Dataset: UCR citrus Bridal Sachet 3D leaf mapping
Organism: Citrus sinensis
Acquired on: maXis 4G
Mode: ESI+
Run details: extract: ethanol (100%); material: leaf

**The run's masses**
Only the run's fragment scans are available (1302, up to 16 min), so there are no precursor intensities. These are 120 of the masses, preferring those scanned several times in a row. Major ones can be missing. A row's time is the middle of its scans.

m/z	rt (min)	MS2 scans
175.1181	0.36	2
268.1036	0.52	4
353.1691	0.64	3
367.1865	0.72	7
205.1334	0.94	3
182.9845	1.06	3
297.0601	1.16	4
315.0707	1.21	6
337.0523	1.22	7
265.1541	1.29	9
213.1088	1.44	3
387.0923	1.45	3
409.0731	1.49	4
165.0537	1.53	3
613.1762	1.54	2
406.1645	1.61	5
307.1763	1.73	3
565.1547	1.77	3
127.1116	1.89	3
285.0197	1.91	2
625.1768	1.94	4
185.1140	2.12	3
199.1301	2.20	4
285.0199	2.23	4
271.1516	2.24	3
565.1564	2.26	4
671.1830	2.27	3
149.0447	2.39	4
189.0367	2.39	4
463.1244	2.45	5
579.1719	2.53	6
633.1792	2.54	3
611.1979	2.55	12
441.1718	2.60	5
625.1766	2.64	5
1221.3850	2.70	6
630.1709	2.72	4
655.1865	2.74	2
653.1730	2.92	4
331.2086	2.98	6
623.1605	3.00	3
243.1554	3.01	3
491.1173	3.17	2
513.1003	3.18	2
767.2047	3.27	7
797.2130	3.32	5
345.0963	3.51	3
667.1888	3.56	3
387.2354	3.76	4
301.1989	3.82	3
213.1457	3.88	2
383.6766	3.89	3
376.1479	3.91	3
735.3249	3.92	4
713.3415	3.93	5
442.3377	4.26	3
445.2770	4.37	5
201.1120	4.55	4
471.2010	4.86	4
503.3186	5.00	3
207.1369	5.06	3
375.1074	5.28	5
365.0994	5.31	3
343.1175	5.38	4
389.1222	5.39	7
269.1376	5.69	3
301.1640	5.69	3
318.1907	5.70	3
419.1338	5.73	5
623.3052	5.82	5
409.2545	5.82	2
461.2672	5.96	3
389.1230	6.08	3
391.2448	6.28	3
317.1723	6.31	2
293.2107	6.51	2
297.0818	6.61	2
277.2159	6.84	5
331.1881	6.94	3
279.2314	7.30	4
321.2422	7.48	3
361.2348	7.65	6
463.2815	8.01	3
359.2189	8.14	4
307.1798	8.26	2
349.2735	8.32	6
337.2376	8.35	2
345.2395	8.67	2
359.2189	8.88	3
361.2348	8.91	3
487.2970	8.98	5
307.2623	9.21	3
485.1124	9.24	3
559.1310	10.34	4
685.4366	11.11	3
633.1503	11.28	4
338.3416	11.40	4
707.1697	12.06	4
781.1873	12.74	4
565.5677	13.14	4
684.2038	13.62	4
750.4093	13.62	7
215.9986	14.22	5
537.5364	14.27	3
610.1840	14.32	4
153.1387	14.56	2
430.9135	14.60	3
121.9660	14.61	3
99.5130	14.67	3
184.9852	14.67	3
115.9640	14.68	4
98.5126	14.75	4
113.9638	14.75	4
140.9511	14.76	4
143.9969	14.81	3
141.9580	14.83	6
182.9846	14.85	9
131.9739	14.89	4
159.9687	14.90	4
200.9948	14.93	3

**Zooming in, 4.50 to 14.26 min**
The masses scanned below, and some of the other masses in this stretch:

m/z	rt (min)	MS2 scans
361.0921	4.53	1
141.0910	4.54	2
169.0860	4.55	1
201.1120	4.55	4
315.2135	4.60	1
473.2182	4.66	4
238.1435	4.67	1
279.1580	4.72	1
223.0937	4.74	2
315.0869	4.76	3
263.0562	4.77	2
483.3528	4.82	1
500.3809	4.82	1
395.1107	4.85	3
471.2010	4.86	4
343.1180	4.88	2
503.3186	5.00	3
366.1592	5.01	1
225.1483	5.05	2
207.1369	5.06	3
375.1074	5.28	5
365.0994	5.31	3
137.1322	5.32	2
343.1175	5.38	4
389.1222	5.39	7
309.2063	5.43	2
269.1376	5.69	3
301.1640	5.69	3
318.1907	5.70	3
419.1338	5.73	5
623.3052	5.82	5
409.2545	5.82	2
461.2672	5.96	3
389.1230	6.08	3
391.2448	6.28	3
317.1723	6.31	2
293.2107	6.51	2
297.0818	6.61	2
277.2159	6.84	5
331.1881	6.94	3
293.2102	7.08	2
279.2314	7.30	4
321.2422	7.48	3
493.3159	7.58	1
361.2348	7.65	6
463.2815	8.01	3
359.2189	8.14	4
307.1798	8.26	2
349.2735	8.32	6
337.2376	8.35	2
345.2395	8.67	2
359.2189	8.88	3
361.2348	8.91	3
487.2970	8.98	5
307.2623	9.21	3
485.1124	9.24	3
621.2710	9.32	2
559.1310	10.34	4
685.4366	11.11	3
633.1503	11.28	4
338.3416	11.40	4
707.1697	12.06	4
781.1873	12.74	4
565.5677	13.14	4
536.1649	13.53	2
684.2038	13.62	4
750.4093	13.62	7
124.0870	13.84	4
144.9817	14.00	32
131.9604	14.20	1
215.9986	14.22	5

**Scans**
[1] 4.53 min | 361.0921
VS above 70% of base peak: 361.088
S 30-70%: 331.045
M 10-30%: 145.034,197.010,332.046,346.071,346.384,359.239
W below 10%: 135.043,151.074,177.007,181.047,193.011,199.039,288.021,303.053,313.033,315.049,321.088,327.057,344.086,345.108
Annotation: Mass differences fit C2H6O to 315.049, C6H10O5 to 199.039. Likely formula C18H16O8 ([M+H]+, ion C18H17O8+).

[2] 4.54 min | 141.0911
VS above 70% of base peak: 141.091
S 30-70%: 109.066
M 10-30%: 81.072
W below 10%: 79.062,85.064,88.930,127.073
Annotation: Mass differences fit CH4O to 109.066. Ion formula C8H13O2+; adduct and structure open. A better scan would help confirm this.

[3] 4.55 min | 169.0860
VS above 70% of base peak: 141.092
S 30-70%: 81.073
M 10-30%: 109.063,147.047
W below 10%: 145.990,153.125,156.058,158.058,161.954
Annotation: Mass differences fit CO to 141.092. Likely formula C9H12O3 ([M+H]+, ion C9H13O3+). A better scan would help confirm this. Estimated probability 0.83.
Possible structures for C9H12O3 [M+H]+ (probability):
  methyl 1-methyl-6-oxocyclohex-2-ene-1-carboxylate, COC(=O)C1(C)C=CCCC1=O, p=0.11
  (2-methyl-4-oxocyclopent-2-en-1-yl)methyl acetate, CC(=O)OCC1CC(=O)C=C1C, p=0.05
  (2-ethyl-5-oxocyclopenten-1-yl) acetate, CCC1=C(OC(C)=O)C(=O)CC1, p=0.03
  not listed, p=0.81

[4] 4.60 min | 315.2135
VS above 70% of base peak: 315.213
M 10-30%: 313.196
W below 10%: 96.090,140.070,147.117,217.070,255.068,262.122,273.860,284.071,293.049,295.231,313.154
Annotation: Ion formula C15H32NaO5+; adduct and structure open. Another ion of the same compound would help confirm this.

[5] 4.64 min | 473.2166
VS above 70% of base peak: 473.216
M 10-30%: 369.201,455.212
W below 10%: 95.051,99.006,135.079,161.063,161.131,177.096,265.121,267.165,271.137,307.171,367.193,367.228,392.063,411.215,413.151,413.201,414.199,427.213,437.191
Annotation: Mass differences fit 2 H2O to 437.191, CH2O2 to 427.213. Assigned ions: 437.191 C26H29O6+, 307.171 C21H23O2+, 265.121 C18H17O2+. Tentative composition C26H33O8+.

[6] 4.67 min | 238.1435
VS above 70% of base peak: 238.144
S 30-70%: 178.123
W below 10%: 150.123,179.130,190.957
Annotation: Mass differences fit C2H4O2 to 178.123. Likely formula C13H19NO3 ([M+H]+, ion C13H20NO3+). Estimated probability 0.79.

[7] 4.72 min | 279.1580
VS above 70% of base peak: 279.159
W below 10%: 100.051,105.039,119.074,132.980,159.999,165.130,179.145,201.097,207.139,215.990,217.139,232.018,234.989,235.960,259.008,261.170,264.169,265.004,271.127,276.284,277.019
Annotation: Tentative composition C14H24NaO4+. Another ion of the same compound would help confirm this.

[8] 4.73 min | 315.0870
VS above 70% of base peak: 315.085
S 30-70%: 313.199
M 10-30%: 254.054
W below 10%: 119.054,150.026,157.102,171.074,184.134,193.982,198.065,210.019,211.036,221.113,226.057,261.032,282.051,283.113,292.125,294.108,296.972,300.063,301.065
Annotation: Tentative composition C17H15O6+.

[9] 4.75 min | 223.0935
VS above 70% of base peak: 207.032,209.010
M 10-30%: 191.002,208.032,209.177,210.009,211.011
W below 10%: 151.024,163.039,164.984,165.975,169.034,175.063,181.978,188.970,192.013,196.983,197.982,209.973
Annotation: Reads as siloxane background ion. Estimated probability 0.95.

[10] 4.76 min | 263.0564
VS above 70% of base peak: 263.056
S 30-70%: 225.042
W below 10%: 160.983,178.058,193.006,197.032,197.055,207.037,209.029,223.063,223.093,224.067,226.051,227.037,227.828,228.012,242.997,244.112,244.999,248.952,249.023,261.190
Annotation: Reads as siloxane background ion. A better scan would help confirm this. Estimated probability 0.93.

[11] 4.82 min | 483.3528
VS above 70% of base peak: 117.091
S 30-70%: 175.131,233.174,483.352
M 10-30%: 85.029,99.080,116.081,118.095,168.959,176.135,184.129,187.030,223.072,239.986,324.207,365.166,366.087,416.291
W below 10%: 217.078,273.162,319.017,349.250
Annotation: Fragment formulas: 175.131 C9H19O3+, 117.091 C6H13O2+. Likely PPG (8), CC(O)COC(C)COC(C)COC(C)COC(C)COC(C)COC(C)COC(C)CO (C24H50O9, [M+H]+). Estimated probability 0.82. Likely class: Organooxygen compounds.
Possible structures for C24H50O9 [M+H]+ (probability):
  PPG (8), CC(O)COC(C)COC(C)COC(C)COC(C)COC(C)COC(C)COC(C)CO, p=0.82
  not listed, p=0.18

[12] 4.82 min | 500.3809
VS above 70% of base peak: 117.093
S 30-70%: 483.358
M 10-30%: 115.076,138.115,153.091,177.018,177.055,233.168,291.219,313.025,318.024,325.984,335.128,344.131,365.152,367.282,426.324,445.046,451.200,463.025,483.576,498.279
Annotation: Appears at about the same time as scan 11, and together they fit one molecule, C24H50O9, as [M+H]+ there and [M+NH4]+ here. The ion is then C24H54NO9+.

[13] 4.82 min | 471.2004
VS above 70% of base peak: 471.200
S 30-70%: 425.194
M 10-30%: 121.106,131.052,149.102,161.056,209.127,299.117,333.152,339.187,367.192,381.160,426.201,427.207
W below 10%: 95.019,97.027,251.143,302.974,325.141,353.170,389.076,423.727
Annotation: Mass differences fit CO2 to 427.207, CH2O2 to 425.194, C6H10O4 to 325.141. Likely Limonin, CC1(C)OC2CC(=O)OCC23C1CC(=O)C1(C)C3CCC2(C)C(c3ccoc3)OC(=O)C3OC321 or a close isomer (C26H30O8, [M+H]+). A better scan would help confirm this. Estimated probability 0.82.
Possible structures for C26H30O8 [M+H]+ (probability):
  Limonin, CC1(C)OC2CC(=O)OCC23C1CC(=O)C1(C)C3CCC2(C)C(c3ccoc3)OC(=O)C3OC321, p=0.32
  CC1(C)OC2CC(=O)OCC23C1CC(=O)C1(C)C3CCC2(C)C(c3ccco3)OC(=O)C3OC321, p=0.18
  CC12COC3C1C(C)(C=CC(=O)O2)C1CCC2(C)C(c4ccoc4)OC(=O)C4OC42C1(C)C3O, p=0.05
  CC1(C)OC2CCC(=O)OC23C1CC(=O)C1(C)C3CCC2(C)C(c3ccoc3)OC(=O)C3OC321, p=0.05
  CC1(C)OC2CC(=O)OCC23C1C(=O)CC1(C)C3CCC2(C)C(c3ccoc3)OC(=O)C3OC321, p=0.05
  not listed, p=0.35

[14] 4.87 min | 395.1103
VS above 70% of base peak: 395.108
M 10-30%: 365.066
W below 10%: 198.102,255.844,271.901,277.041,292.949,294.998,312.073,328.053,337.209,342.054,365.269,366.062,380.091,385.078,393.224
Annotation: Ion formula C20H20NaO7+; adduct and structure open. A better scan would help confirm this.

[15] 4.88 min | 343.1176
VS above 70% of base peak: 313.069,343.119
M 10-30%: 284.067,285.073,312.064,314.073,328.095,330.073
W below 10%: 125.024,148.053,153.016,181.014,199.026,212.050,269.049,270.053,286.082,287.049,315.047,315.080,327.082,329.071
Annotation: Peaks explained: 313.069 C17H13O6+, 285.073 C16H13O5+, 181.014 C8H5O5+. Likely 6-Demethoxytangeretin, COc1ccc(-c2cc(=O)c3c(OC)cc(OC)c(OC)c3o2)cc1 or a close isomer (C19H18O6, [M+H]+). Estimated probability 0.86. Likely class: Flavonoids.
Possible structures for C19H18O6 [M+H]+ (probability):
  6-Demethoxytangeretin, COc1ccc(-c2cc(=O)c3c(OC)cc(OC)c(OC)c3o2)cc1, p=0.23
  Scutellarein tetramethyl ether, COc1ccc(-c2cc(=O)c3c(OC)c(OC)c(OC)cc3o2)cc1, p=0.11
  COc1ccc(-c2coc3c(OC)c(OC)cc(OC)c3c2=O)cc1, p=0.04
  not listed, p=0.62

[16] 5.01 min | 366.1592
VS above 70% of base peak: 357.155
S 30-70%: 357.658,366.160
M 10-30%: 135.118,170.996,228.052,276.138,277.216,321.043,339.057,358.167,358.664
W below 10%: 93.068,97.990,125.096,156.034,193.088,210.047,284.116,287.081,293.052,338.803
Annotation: No annotation.

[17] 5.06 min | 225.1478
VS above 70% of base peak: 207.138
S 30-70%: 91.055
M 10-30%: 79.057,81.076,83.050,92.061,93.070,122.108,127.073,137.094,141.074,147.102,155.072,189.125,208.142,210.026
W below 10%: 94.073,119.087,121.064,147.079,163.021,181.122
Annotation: Fragment formulas: 207.138 C13H19O2+, 147.102 C7H15O3+, 93.070 C7H9+, 91.055 C7H7+. Ion formula C13H21O3+; adduct and structure open. Estimated probability 0.94.

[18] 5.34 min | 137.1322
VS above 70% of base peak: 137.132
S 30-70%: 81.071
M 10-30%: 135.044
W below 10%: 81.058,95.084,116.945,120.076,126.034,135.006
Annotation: Mass differences fit C3H6 to 95.084. Ion formula C10H17+; adduct and structure open.

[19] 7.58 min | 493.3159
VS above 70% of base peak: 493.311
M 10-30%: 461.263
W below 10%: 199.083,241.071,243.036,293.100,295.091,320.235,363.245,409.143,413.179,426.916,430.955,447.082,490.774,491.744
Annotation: Tentative composition C26H46NaO7+. Another ion of the same compound would help confirm this.

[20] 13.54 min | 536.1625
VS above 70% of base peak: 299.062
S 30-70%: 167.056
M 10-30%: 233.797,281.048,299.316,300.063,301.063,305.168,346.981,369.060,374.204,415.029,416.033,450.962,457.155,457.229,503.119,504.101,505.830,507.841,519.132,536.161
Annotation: Mass differences fit NH3 to 519.132.

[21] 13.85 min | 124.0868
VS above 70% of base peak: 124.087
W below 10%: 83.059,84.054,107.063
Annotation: Ion formula C6H10N3+; adduct and structure open. Estimated probability 1.00.

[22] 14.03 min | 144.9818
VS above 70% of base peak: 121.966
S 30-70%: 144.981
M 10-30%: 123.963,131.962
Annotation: Reads as inorganic or metal-containing ion. Estimated probability 0.80.

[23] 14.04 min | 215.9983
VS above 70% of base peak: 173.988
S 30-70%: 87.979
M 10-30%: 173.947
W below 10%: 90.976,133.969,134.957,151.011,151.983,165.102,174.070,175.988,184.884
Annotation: Reads as inorganic or metal-containing ion. A better scan would help confirm this. Estimated probability 0.78.

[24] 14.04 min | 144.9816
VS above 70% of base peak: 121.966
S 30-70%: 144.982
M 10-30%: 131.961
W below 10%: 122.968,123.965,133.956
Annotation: Reads as inorganic or metal-containing ion. Estimated probability 0.80.

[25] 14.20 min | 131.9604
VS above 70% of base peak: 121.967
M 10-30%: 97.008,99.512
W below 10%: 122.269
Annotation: Probably not a sample metabolite as such: aluminium adduct ion, AlH2O5Na+. Estimated probability 0.51.

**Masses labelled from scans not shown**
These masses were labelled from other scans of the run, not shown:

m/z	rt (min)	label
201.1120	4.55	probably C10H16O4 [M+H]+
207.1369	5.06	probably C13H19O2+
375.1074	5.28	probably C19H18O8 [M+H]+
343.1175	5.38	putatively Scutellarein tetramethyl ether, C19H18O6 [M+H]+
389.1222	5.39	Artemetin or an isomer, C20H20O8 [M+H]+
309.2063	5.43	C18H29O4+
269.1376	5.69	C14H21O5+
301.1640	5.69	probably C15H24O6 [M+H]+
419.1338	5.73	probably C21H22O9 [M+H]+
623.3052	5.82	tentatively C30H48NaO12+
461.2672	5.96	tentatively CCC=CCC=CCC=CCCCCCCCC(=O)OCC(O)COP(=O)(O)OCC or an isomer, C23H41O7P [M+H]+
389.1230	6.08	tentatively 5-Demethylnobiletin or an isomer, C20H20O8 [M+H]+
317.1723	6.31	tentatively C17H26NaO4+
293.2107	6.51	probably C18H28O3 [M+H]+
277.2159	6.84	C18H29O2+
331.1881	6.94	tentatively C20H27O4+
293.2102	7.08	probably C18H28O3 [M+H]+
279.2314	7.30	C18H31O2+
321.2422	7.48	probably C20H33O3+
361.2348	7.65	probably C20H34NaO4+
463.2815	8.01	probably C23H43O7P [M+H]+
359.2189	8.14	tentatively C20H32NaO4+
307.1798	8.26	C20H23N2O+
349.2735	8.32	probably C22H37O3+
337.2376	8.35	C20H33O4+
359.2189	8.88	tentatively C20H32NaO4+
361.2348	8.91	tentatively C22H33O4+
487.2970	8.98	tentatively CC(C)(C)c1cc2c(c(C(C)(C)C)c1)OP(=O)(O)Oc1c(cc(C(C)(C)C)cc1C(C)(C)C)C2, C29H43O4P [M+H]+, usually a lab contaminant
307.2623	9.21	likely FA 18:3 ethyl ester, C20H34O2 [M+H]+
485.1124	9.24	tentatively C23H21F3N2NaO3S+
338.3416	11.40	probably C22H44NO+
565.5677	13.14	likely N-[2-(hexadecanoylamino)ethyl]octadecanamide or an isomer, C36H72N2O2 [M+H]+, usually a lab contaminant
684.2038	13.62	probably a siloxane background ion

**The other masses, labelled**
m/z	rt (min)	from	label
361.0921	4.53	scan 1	probably C18H16O8 [M+H]+
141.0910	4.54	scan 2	probably C8H13O2+
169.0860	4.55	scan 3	probably C9H12O3 [M+H]+
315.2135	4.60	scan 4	probably C15H32NaO5+
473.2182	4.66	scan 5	tentatively C26H33O8+
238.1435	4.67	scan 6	probably C13H19NO3 [M+H]+
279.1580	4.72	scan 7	tentatively C14H24NaO4+
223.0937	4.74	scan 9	probably a siloxane background ion
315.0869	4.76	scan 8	tentatively C17H15O6+
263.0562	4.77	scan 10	probably a siloxane background ion
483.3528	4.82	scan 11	likely PPG (8), C24H50O9 [M+H]+, usually a lab contaminant
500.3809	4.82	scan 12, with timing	probably [M+NH4]+ of the molecule that gives 483.3528 (likely PPG (8)), usually a lab contaminant
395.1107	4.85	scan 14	probably C20H20NaO7+
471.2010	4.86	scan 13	likely Limonin or an isomer, C26H30O8 [M+H]+
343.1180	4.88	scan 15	likely 6-Demethoxytangeretin or an isomer, C19H18O6 [M+H]+
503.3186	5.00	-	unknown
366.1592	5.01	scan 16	unknown
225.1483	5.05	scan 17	C13H21O3+
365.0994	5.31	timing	probably [M+Na]+ of the molecule that gives 343.1175 (putatively Scutellarein tetramethyl ether)
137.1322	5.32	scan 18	probably C10H17+
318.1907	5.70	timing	probably [M+NH4]+ of the molecule that gives 301.1640 (C15H24O6)
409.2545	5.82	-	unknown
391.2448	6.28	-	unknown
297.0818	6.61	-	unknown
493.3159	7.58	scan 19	tentatively C26H46NaO7+
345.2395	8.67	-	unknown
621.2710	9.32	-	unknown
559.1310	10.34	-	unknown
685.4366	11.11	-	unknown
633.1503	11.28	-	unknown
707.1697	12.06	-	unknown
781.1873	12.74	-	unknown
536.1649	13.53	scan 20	unknown
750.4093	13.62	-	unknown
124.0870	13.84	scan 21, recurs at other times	C6H10N3+ (perhaps background, or a peak's tail)
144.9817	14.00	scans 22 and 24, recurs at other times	probably an inorganic or metal-containing ion (perhaps background, or a peak's tail)
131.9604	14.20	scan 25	probably an aluminium adduct ion
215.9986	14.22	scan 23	probably an inorganic or metal-containing ion

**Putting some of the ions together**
- At 4.82 min, 2 masses probably come from one molecule, likely PPG (8) (C24H50O9), usually a lab contaminant: 483.3528 [M+H]+ and 500.3809 [M+NH4]+.
- At 5.38 min, 2 masses probably come from one molecule, putatively Scutellarein tetramethyl ether (C19H18O6): 343.1175 [M+H]+ and 365.0994 [M+Na]+.
- At 5.69 min, 2 masses probably come from one molecule, C15H24O6: 301.1640 [M+H]+ and 318.1907 [M+NH4]+.